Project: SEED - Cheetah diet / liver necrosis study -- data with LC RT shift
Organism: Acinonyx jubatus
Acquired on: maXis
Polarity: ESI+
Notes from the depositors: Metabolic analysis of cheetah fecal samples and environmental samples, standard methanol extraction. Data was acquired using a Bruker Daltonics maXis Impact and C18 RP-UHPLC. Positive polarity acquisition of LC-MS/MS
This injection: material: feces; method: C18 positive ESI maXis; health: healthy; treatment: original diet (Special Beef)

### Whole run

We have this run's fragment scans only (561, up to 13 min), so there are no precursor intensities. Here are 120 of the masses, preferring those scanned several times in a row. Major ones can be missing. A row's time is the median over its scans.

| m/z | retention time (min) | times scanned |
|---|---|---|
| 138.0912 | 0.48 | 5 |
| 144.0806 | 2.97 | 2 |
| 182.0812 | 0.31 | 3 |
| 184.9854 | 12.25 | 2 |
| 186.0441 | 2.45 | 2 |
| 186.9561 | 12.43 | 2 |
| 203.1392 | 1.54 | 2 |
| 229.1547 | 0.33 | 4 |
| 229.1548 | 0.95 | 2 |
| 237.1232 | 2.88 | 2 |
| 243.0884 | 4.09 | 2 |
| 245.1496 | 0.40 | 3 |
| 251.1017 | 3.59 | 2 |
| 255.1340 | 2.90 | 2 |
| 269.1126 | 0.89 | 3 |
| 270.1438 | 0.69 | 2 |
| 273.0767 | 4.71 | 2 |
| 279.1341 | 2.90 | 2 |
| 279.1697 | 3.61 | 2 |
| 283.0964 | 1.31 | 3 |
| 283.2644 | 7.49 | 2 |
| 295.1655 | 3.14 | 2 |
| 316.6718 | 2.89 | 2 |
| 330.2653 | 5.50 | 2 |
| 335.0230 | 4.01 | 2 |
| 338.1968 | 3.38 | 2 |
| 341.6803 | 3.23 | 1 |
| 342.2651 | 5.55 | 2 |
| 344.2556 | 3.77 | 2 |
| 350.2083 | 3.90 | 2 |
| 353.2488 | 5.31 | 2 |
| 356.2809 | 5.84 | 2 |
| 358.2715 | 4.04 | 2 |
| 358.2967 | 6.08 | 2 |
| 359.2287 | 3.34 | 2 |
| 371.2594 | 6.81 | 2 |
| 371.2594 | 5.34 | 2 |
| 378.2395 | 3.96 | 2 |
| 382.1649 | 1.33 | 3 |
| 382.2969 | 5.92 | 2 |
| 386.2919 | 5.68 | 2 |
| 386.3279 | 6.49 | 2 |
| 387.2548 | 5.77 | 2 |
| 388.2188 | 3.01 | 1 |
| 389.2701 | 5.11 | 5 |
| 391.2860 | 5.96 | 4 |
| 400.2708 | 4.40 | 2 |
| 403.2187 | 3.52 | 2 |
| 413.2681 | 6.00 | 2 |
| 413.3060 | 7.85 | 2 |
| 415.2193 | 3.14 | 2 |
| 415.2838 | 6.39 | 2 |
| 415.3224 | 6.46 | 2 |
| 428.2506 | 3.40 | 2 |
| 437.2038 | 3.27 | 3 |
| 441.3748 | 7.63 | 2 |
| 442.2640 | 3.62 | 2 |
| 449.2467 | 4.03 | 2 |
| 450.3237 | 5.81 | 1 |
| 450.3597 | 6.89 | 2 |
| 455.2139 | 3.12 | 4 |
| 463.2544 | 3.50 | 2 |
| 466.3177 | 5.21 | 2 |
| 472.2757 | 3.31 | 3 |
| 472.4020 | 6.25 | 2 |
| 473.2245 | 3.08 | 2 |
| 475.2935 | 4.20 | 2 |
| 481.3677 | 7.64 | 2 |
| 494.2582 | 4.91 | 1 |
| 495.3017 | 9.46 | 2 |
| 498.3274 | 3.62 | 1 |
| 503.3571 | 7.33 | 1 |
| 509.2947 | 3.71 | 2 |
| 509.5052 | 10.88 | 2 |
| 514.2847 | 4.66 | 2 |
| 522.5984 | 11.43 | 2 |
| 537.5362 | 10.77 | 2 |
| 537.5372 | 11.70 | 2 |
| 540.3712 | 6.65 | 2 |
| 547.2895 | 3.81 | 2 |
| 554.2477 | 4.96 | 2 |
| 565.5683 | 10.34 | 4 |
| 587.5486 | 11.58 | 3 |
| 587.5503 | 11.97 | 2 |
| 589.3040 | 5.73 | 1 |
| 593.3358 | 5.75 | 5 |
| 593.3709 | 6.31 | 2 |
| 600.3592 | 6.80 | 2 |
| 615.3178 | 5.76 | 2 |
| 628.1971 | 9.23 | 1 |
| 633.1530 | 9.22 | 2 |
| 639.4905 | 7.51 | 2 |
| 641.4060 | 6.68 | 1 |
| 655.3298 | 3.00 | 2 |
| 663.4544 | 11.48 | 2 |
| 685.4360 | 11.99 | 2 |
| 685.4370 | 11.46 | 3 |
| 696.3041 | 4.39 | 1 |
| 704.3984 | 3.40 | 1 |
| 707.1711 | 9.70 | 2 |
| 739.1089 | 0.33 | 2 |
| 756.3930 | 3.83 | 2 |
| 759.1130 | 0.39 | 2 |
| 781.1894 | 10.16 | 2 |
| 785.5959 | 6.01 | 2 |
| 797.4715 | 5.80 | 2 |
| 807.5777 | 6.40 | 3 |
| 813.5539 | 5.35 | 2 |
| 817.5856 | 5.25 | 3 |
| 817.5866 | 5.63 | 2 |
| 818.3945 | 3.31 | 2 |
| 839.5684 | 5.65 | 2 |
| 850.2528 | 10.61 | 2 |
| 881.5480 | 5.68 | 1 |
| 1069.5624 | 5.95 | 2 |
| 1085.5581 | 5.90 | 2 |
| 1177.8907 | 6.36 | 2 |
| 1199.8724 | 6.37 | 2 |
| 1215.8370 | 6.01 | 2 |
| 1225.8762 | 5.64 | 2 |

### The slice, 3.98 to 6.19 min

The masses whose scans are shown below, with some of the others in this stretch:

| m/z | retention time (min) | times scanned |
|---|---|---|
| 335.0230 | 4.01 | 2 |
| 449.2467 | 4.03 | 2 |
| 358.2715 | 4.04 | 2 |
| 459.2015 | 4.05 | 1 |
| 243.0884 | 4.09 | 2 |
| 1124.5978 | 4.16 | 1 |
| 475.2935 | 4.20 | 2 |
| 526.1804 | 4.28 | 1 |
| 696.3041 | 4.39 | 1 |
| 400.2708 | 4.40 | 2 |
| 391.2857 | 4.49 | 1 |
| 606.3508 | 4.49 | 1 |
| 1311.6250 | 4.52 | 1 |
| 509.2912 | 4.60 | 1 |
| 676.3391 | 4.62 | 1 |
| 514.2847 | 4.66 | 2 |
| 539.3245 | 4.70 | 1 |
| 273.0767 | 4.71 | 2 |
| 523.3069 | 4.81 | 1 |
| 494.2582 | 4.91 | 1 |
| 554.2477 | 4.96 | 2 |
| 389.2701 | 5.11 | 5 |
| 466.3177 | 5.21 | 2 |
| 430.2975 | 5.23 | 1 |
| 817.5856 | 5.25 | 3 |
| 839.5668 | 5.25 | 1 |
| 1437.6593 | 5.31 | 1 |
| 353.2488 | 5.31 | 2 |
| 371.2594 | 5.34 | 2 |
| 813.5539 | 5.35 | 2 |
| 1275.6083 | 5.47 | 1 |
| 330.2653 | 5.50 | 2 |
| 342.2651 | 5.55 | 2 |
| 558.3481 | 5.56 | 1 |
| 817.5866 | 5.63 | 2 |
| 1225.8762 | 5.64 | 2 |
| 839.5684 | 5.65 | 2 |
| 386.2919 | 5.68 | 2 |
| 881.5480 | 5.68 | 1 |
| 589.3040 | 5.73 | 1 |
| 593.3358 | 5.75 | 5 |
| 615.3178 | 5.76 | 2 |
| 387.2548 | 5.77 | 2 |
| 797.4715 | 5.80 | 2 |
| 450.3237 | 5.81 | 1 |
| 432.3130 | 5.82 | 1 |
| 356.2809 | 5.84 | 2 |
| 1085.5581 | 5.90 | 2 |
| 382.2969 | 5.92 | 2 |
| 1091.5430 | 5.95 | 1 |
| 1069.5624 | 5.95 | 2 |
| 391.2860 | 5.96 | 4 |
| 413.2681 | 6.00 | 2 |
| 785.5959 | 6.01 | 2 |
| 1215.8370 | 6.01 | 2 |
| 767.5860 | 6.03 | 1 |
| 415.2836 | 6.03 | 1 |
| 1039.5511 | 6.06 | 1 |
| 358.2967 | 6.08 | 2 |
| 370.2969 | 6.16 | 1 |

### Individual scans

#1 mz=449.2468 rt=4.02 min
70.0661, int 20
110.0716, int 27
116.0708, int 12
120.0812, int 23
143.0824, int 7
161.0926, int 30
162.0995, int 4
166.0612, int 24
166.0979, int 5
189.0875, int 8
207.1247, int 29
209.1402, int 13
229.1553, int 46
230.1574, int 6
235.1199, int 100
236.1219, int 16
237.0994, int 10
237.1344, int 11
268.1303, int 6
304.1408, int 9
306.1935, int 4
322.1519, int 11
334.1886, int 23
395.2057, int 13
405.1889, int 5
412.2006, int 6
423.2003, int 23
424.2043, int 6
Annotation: Reads as magnesium adduct ion (MgC17H37N4O8+).

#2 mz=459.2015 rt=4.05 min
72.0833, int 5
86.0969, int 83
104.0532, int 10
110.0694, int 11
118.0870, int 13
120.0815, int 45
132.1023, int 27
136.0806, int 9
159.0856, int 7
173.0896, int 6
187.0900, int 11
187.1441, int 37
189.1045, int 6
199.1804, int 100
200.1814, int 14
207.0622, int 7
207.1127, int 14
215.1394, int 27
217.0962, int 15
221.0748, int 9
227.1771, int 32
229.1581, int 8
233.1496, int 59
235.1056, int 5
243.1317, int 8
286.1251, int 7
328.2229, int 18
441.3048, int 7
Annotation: By mass alone: 132.1023 C6H14NO2+, 120.0815 C8H10N+, 118.0870 C5H12NO2+, 86.0969 C5H12N+.

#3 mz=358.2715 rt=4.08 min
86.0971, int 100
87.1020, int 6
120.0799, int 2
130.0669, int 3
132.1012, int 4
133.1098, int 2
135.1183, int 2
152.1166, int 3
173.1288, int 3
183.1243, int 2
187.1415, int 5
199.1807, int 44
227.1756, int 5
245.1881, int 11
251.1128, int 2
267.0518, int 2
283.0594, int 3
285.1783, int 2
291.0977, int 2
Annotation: Likely formula C18H35N3O4 ([M+H]+, ion C18H36N3O4+).
Candidates for C18H35N3O4 [M+H]+, with the chance of each:
- Leu-leu-leu, CC(C)CC(N)C(=O)NC(CC(C)C)C(=O)NC(CC(C)C)C(=O)O: 0.15
- Ile-Ile-Ile, CCC(C)C(N)C(=O)NC(C(=O)NC(C(=O)O)C(C)CC)C(C)CC: 0.04
- something else: 0.81
Peak assignments:
- 245.1881 C12H25N2O3+
- 227.1756 C12H23N2O2+
- 199.1807 C11H23N2O+
- 86.0971 C5H12N+

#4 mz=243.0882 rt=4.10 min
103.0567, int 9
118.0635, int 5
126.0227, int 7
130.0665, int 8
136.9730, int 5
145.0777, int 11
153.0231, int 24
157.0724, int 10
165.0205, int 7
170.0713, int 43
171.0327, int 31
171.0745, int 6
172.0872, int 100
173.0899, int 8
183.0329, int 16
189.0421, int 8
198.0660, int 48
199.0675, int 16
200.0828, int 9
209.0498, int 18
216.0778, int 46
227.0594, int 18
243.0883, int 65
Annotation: Likely lumichrome, Cc1cc2nc3[nH]c(=O)[nH]c(=O)c3nc2cc1C (C12H10N4O2, [M+H]+). A better scan would help confirm this.
Candidates for C12H10N4O2 [M+H]+, with the chance of each:
- lumichrome, Cc1cc2nc3[nH]c(=O)[nH]c(=O)c3nc2cc1C: 0.83
- something else: 0.17
Peak assignments:
- 243.0883 precursor
- 216.0778 C11H10N3O2+ loss of HCN
- 200.0828 C11H10N3O+ loss of HNCO
- 189.0421 C8H5N4O2+ loss of C4H6
- 172.0872 C10H10N3+ loss of C2HNO2
- 170.0713 C10H8N3+ loss of C2H3NO2
- 130.0665 C9H8N+

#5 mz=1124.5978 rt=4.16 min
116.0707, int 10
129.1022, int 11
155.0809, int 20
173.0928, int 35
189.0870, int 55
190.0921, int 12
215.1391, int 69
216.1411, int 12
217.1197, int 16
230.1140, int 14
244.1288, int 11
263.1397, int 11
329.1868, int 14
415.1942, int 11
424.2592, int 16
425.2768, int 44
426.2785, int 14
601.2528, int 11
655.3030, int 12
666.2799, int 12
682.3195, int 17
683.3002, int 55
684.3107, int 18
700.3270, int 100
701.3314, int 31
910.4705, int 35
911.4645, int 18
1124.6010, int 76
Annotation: By mass alone: 173.0928 C7H13N2O3+, 116.0707 C5H10NO2+.

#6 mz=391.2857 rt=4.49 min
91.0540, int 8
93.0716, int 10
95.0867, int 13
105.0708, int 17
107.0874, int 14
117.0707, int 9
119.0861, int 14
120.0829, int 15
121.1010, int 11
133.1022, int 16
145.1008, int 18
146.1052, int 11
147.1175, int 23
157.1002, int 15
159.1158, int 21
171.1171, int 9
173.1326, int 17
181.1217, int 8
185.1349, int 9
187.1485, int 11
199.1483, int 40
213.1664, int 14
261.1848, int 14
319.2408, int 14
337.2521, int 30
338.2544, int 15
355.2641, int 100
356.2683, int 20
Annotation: Likely formula C24H38O4 ([M+H]+, ion C24H39O4+). Likely class: Steroids and steroid derivatives.
Candidates for C24H38O4 [M+H]+, with the chance of each:
- 7alpha-hydroxy-3-oxo-5beta-cholan-24-oate, CC(CCC(=O)O)C1CCC2C3C(O)CC4CC(=O)CCC4(C)C3CCC12C: 0.06
- 3a,7k-chenodeoxy-cholic-acid, CC(CCC(=O)O)C1CCC2C3C(=O)CC4CC(O)CCC4(C)C3CCC12C: 0.05
- something else: 0.89
Peak assignments:
- 355.2641 C24H35O2+ loss of 2 H2O
- 199.1483 C15H19+
- 187.1485 C14H19+
- 173.1326 C13H17+
- 171.1171 C13H15+
- 147.1175 C11H15+
- 145.1008 C11H13+
- 133.1022 C10H13+
- 121.1010 C9H13+
- 119.0861 C9H11+
- 117.0707 C9H9+
- 105.0708 C8H9+
- 95.0867 C7H11+
- 91.0540 C7H7+

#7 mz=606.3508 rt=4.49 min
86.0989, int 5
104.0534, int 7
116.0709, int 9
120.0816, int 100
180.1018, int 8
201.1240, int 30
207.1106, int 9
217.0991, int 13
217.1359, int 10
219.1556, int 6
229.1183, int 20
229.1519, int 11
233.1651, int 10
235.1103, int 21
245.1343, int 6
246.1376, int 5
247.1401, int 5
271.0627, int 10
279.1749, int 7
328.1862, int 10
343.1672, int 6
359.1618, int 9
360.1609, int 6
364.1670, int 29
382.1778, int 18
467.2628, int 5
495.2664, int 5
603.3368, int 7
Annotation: Likely formula C30H47N5O8 ([M+H]+, ion C30H48N5O8+). A better scan would help confirm this.
Peak assignments:
- 382.1778 C23H26O5+•
- 359.1618 C19H23N2O5+
- 343.1672 C19H23N2O4+
- 279.1749 C20H23O+
- 247.1401 C9H19N4O4+
- 245.1343 C19H17+
- 233.1651 C14H21N2O+
- 201.1240 C9H17N2O3+
- 180.1018 C10H14NO2+
- 120.0816 C8H10N+
- 116.0709 C5H10NO2+

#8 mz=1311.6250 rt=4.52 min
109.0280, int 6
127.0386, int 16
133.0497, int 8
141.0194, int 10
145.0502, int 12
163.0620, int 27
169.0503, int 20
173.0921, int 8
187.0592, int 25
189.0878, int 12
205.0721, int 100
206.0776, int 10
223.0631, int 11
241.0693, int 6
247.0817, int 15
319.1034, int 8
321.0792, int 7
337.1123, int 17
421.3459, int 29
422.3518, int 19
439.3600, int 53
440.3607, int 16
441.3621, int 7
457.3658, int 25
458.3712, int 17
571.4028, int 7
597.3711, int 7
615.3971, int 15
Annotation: By mass alone: 173.0921 C7H13N2O3+, 145.0502 C6H9O4+, 141.0194 C6H5O4+.

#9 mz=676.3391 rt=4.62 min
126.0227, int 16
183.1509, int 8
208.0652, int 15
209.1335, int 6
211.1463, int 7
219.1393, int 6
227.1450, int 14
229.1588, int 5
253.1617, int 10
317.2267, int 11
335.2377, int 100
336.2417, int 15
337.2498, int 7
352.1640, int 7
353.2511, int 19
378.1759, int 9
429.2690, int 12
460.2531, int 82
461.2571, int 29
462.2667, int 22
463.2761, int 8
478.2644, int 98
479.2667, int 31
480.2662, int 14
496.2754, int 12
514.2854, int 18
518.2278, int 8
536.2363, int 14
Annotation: Likely formula C32H53NO12S ([M+H]+, ion C32H54NO12S+).
Peak assignments:
- 518.2278 C20H40NO12S+
- 514.2854 C26H44NO7S+
- 496.2754 C26H42NO6S+
- 478.2644 C26H40NO5S+
- 463.2761 C23H43O7S+
- 462.2667 C29H36NO4+
- 429.2690 C23H41O5S+
- 353.2511 C21H37O2S+
- 335.2377 C24H31O+
- 317.2267 C24H29+
- 229.1588 C16H21O+
- 227.1450 C16H19O+
- 219.1393 C14H19O2+
- 209.1335 C16H17+
- 208.0652 C7H14NO4S+
- 126.0227 C2H8NO3S+

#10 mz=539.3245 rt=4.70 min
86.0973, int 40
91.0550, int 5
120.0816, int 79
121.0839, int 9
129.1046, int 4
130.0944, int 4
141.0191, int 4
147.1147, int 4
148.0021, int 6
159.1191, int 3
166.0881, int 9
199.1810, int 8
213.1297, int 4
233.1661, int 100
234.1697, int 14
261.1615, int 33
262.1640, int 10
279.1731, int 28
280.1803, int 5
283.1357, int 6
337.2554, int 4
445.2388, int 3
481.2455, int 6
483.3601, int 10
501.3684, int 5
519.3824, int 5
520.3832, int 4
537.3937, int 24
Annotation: Likely formula C30H42N4O5 ([M+H]+, ion C30H43N4O5+).
Peak assignments:
- 481.2455 C26H33N4O5+ loss of C4H10
- 279.1731 C18H21N3+•
- 261.1615 C15H21N2O2+
- 233.1661 C14H21N2O+
- 199.1810 C11H23N2O+
- 120.0816 C8H10N+
- 91.0550 C7H7+
- 86.0973 C5H12N+

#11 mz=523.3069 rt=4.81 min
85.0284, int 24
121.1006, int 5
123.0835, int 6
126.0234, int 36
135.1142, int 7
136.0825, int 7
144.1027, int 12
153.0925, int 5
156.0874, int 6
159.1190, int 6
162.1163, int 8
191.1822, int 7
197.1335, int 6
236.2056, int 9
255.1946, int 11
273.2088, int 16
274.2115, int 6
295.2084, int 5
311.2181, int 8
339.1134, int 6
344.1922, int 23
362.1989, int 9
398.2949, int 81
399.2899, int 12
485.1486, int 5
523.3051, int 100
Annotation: By mass alone: 144.1027 C7H14NO2+, 85.0284 C4H5O2+.

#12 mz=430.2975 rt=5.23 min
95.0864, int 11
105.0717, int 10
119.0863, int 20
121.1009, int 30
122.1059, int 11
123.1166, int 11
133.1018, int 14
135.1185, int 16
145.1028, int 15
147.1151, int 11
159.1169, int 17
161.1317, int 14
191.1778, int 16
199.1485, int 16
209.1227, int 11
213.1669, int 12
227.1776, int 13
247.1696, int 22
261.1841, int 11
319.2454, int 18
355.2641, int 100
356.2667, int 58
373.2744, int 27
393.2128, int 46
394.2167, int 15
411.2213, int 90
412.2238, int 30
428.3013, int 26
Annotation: Tentative composition C26H40NO4+. Another ion of the same compound would help confirm this.

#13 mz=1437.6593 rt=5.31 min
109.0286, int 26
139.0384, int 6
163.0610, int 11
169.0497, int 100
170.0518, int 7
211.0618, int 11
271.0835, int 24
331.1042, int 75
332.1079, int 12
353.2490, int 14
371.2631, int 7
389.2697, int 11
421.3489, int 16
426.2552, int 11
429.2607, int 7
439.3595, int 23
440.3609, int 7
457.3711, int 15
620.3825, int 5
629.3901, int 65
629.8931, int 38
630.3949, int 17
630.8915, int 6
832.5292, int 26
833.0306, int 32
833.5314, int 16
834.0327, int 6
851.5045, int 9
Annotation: By mass alone: 163.0610 C6H11O5+, 109.0286 C6H5O2+.

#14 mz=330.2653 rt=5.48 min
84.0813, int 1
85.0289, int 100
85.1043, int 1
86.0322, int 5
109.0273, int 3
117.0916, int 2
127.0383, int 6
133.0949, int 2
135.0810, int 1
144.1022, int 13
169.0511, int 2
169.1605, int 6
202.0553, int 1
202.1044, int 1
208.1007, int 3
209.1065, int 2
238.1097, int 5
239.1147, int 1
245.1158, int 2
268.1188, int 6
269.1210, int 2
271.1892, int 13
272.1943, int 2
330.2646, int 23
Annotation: Tentative composition C18H36NO4+. A better scan would help confirm this.
Peak assignments:
- 330.2646 precursor
- 144.1022 C7H14NO2+
- 85.0289 C4H5O2+

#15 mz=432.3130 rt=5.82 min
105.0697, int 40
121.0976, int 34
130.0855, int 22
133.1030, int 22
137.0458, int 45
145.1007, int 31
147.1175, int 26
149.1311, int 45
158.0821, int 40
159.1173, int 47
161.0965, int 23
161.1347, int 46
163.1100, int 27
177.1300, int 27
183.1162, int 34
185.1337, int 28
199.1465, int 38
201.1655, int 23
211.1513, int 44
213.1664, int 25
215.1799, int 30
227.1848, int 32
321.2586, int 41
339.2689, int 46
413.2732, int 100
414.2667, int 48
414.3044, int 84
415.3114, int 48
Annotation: The ion is C26H42NO4+.

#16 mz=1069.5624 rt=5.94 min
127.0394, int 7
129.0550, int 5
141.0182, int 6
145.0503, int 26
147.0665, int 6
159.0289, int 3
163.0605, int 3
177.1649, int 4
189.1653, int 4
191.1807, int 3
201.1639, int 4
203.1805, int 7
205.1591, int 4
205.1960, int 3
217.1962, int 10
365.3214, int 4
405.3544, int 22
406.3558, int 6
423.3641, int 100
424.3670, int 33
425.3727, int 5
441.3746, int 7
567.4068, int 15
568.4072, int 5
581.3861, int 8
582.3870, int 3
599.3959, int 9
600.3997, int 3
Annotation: Likely Soyasaponin bg, CC1=C(O)C(=O)CC(OC2CC(C)(C)CC3C4=CCC5C6(C)CCC(OC7OC(C(=O)O)C(O)C(O)C7OC7OC(CO)C(O)C(O)C7OC7OC(C)C(O)C(O)C7O)C(C)(CO)C6CCC5(C)C4(C)CCC23C)O1 or a close isomer (C54H84O21, [M+H]+).
Peak assignments:
- 599.3959 C36H55O7+
- 441.3746 C30H49O2+
- 423.3641 C30H47O+
- 405.3544 C30H45+
- 365.3214 C27H41+
- 217.1962 C16H25+
- 203.1805 C15H23+
- 201.1639 C15H21+
- 177.1649 C13H21+
- 147.0665 C6H11O4+
- 145.0503 C6H9O4+
- 141.0182 C6H5O4+
- 129.0550 C6H9O3+
- 127.0394 C6H7O3+

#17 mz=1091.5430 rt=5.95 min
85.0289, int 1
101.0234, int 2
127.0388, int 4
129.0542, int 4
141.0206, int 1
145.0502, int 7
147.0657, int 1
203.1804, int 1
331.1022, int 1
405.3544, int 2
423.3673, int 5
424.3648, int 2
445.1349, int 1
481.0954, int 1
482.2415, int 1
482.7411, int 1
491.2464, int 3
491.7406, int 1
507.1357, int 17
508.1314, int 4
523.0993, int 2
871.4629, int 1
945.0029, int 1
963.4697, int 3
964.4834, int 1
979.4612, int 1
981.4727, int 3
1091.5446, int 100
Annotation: Appears at about the same time as scan 16, and the two masses fit one molecule, C54H84O21, as [M+H]+ there and [M+Na]+ here. Likely Soyasaponin bg, CC1=C(O)C(=O)CC(OC2CC(C)(C)CC3C4=CCC5C6(C)CCC(OC7OC(C(=O)O)C(O)C(O)C7OC7OC(CO)C(O)C(O)C7OC7OC(C)C(O)C(O)C7O)C(C)(CO)C6CCC5(C)C4(C)CCC23C)O1 or a close isomer (C54H84O21, [M+Na]+).
Peak assignments:
- 1091.5446 precursor
- 979.4612 C49H71O20+
- 871.4629 C51H67O12+
- 405.3544 C30H45+
- 331.1022 C12H20NaO9+
- 203.1804 C15H23+
- 147.0657 C6H11O4+
- 145.0502 C6H9O4+
- 129.0542 C6H9O3+
- 127.0388 C6H7O3+
- 101.0234 C4H5O3+
- 85.0289 C4H5O2+

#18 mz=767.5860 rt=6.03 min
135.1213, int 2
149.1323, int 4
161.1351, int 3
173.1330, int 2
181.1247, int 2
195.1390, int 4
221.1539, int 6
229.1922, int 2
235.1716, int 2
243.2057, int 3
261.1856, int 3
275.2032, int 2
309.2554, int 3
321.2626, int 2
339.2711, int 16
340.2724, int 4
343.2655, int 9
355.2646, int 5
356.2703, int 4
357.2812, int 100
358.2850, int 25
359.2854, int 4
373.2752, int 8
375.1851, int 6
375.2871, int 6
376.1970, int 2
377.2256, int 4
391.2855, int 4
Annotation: Likely formula C48H78O7 ([M+H]+, ion C48H79O7+).
Candidates for C48H78O7 [M+H]+, with the chance of each:
- CC(CCC(=O)OC1CCC2(C)C(C1)CC(O)C1C2CCC2(C)C(C(C)CCC(=O)O)CCC12)C1CCC2C3C(O)CC4CC(O)CCC4(C)C3CCC12C: 0.12
- CC(CCC(=O)OC1CCC2(C)C(CCC3C2CC(O)C2(C)C(C(C)CCC(=O)O)CCC32)C1)C1CCC2C3CCC4CC(O)CCC4(C)C3CC(O)C12C: 0.08
- CC(CCC(=O)O)C1CCC2C3C(O)CC4CC(OC(=O)CCC(C)C5CCC6C7CCC8CC(O)CCC8(C)C7CC(O)C56C)CCC4(C)C3CCC12C: 0.03
- CC(CCC(=O)OC1CCC2(C)C(C1)CC(O)C1C2CCC2(C)C(C(C)CCC(=O)O)CCC12)C1CCC2C3CC(O)C4CC(O)CCC4(C)C3CCC12C: 0.03
- CC(CCC(=O)OC1CC2CC(O)CCC2(C)C2CCC3(C)C(C(C)CCC(=O)O)CCC3C12)C1CCC2C3C(O)CC4CC(O)CCC4(C)C3CCC12C: 0.03
- something else: 0.71
Peak assignments:
- 373.2752 C24H37O3+
- 357.2812 C24H37O2+
- 355.2646 C24H35O2+
- 343.2655 C23H35O2+
- 339.2711 C24H35O+
- 221.1539 C14H21O2+
- 195.1390 C12H19O2+

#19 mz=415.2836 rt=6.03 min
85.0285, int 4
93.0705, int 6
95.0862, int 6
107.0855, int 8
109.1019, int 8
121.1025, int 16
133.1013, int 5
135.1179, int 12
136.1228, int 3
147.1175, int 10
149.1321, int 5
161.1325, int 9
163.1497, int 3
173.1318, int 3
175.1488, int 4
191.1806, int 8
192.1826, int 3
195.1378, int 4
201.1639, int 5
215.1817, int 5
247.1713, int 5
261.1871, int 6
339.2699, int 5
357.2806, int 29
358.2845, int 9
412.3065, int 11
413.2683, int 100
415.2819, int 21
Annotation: The ion is C24H40NaO4+.

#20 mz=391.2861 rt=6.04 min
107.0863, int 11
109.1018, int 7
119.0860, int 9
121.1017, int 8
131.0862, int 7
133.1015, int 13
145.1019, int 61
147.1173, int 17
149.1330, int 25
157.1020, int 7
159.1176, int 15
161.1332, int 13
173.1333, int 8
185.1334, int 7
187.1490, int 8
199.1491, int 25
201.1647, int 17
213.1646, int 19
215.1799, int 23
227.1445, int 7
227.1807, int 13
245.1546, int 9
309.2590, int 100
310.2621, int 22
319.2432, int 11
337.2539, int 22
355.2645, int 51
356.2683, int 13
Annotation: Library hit: 12-Ketolithocholic acid; C24H38O4; [M+H]+; CC(CCC(=O)O)C1CCC2C3CCC4CC(O)CCC4(C)C3CC(=O)C12C.
Peak assignments:
- 355.2645 C24H35O2+ loss of 2 H2O
- 337.2539 C24H33O+ loss of 3 H2O
- 319.2432 C24H31+
- 309.2590 C23H33+
- 245.1546 C16H21O2+
- 227.1807 C17H23+
- 215.1799 C16H23+
- 213.1646 C16H21+
- 201.1647 C15H21+
- 199.1491 C15H19+
- 187.1490 C14H19+
- 185.1334 C14H17+
- 173.1333 C13H17+
- 161.1332 C12H17+
- 159.1176 C12H15+
- 157.1020 C12H13+
- 149.1330 C11H17+
- 147.1173 C11H15+
- 145.1019 C11H13+
- 133.1015 C10H13+
- 131.0862 C10H11+
- 121.1017 C9H13+
- 119.0860 C9H11+
- 109.1018 C8H13+
- 107.0863 C8H11+

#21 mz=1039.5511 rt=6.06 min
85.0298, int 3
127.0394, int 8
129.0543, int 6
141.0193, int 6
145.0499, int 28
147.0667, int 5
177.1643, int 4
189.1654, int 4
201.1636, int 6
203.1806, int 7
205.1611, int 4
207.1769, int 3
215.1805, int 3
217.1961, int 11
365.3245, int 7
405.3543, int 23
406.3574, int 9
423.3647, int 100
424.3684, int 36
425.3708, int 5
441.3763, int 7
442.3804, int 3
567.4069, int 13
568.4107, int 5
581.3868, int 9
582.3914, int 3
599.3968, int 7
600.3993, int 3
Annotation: Likely 3-Rha(1-2)Ara(1-2)GluA-22-DDMP Soyasaponenol B (NMR), CC1=C(O)C(=O)CC(OC2CC(C)(C)CC3C4=CCC5C6(C)CCC(OC7OC(C(=O)O)C(O)C(O)C7OC7OCC(O)C(O)C7OC7OC(C)C(O)C(O)C7O)C(C)(CO)C6CCC5(C)C4(C)CCC23C)O1 or a close isomer (C53H82O20, [M+H]+).
Peak assignments:
- 599.3968 C36H55O7+
- 581.3868 C36H53O6+
- 441.3763 C30H49O2+
- 423.3647 C30H47O+
- 405.3543 C30H45+
- 217.1961 C16H25+
- 203.1806 C15H23+
- 177.1643 C13H21+
- 147.0667 C6H11O4+
- 145.0499 C6H9O4+
- 141.0193 C6H5O4+
- 129.0543 C6H9O3+
- 127.0394 C6H7O3+

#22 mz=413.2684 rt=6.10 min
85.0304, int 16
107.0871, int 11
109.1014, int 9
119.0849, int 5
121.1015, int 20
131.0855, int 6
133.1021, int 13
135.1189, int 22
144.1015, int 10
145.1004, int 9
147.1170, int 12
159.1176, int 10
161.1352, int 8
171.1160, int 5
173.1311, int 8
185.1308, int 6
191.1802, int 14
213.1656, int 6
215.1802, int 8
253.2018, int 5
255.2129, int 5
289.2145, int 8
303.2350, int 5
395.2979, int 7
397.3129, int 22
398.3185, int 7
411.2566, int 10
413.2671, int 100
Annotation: Elutes with scan 20, and together they fit one molecule, C24H38O4, as [M+H]+ there and [M+Na]+ here. So this ion is probably C24H38NaO4+.

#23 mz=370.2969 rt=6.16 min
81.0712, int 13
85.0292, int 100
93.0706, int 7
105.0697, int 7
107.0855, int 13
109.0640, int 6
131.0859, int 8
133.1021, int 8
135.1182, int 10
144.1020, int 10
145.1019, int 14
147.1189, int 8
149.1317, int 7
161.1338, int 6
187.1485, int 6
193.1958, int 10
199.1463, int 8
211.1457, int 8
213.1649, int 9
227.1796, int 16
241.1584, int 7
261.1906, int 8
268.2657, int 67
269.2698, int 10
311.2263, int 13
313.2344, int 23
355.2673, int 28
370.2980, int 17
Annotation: The ion is C21H40NO4+. A better scan would help confirm this.
Peak assignments:
- 370.2980 precursor
- 268.2657 C17H34NO+
- 193.1958 C14H25+
- 187.1485 C14H19+
- 161.1338 C12H17+
- 145.1019 C11H13+
- 144.1020 C7H14NO2+
- 135.1182 C10H15+
- 133.1021 C10H13+
- 131.0859 C10H11+
- 107.0855 C8H11+
- 105.0697 C8H9+
- 93.0706 C7H9+
- 85.0292 C4H5O2+

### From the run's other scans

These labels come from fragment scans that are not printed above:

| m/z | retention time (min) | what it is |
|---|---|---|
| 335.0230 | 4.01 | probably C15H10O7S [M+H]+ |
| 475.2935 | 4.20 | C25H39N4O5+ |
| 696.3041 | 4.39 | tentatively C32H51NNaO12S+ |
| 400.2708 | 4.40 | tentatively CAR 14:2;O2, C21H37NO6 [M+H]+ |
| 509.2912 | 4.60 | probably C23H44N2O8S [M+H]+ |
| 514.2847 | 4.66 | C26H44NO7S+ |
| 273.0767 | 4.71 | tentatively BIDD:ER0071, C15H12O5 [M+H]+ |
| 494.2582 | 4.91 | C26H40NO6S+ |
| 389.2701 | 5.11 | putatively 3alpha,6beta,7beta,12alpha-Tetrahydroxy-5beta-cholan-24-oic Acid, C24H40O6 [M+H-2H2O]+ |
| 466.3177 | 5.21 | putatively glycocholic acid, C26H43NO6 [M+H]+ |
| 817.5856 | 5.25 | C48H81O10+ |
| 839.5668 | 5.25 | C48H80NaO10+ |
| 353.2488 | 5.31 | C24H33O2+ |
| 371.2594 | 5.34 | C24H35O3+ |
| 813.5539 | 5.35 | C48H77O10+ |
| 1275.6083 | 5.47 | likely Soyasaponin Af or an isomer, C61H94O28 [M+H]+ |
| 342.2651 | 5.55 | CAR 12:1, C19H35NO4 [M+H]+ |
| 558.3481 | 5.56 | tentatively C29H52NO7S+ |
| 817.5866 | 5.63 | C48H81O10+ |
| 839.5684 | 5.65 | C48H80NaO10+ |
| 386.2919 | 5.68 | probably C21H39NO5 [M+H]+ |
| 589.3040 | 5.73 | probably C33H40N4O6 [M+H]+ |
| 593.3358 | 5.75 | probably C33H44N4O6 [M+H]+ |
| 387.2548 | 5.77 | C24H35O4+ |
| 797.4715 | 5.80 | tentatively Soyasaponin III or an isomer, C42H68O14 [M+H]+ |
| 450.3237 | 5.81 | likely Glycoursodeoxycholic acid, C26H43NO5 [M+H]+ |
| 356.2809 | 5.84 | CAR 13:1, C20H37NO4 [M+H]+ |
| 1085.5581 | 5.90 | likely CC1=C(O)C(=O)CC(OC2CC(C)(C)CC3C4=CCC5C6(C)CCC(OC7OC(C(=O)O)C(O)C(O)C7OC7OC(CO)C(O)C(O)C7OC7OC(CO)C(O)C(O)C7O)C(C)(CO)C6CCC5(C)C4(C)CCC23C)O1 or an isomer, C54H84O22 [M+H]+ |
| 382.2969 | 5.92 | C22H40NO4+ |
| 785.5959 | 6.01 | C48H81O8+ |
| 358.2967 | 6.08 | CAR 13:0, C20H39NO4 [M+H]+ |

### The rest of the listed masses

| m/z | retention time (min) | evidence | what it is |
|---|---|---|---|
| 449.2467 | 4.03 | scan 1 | probably a magnesium adduct ion |
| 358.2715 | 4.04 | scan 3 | probably C18H35N3O4 [M+H]+ |
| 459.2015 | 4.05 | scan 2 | unknown |
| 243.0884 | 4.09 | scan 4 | likely lumichrome, C12H10N4O2 [M+H]+ |
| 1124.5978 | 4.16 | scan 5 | unknown |
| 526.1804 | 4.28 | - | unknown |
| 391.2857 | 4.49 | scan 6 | probably C24H38O4 [M+H]+ |
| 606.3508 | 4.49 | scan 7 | probably C30H47N5O8 [M+H]+ |
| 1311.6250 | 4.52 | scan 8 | unknown |
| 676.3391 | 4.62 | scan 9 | probably C32H53NO12S [M+H]+ |
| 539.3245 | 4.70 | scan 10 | probably C30H42N4O5 [M+H]+ |
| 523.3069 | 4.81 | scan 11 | unknown |
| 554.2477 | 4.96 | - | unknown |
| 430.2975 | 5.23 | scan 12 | tentatively C26H40NO4+ |
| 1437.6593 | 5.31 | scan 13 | unknown |
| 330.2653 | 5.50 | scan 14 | tentatively C18H36NO4+ |
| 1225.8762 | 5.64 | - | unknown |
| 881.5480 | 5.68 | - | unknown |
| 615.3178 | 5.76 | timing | probably [M+Na]+ of the molecule that gives 593.3358 (C33H44N4O6) |
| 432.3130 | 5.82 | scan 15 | probably C26H42NO4+ |
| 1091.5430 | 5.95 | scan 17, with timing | probably [M+Na]+ of the molecule that gives 1069.5624 (likely Soyasaponin bg or an isomer) |
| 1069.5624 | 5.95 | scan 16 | likely Soyasaponin bg or an isomer, C54H84O21 [M+H]+ |
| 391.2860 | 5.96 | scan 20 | putatively 12-Ketolithocholic acid, C24H38O4 [M+H]+ |
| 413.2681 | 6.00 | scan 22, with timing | probably [M+Na]+ of the molecule that gives 391.2860 (putatively 12-Ketolithocholic acid) |
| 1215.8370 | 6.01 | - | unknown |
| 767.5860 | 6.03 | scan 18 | probably C48H78O7 [M+H]+ |
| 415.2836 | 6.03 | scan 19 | probably C24H40NaO4+ |
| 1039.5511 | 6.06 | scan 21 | likely 3-Rha(1-2)Ara(1-2)GluA-22-DDMP Soyasaponenol B (NMR) or an isomer, C53H82O20 [M+H]+ |
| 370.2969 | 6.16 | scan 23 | probably C21H40NO4+ |

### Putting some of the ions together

- At 5.75 min, 2 masses probably come from one molecule, C33H44N4O6: 593.3358 [M+H]+ and 615.3178 [M+Na]+.
- At 5.95 min, 2 masses probably come from one molecule, likely Soyasaponin bg or an isomer (C54H84O21): 1069.5624 [M+H]+ and 1091.5430 [M+Na]+.
- At 5.96 min, 2 masses probably come from one molecule, putatively 12-Ketolithocholic acid (C24H38O4): 391.2860 [M+H]+ and 413.2681 [M+Na]+.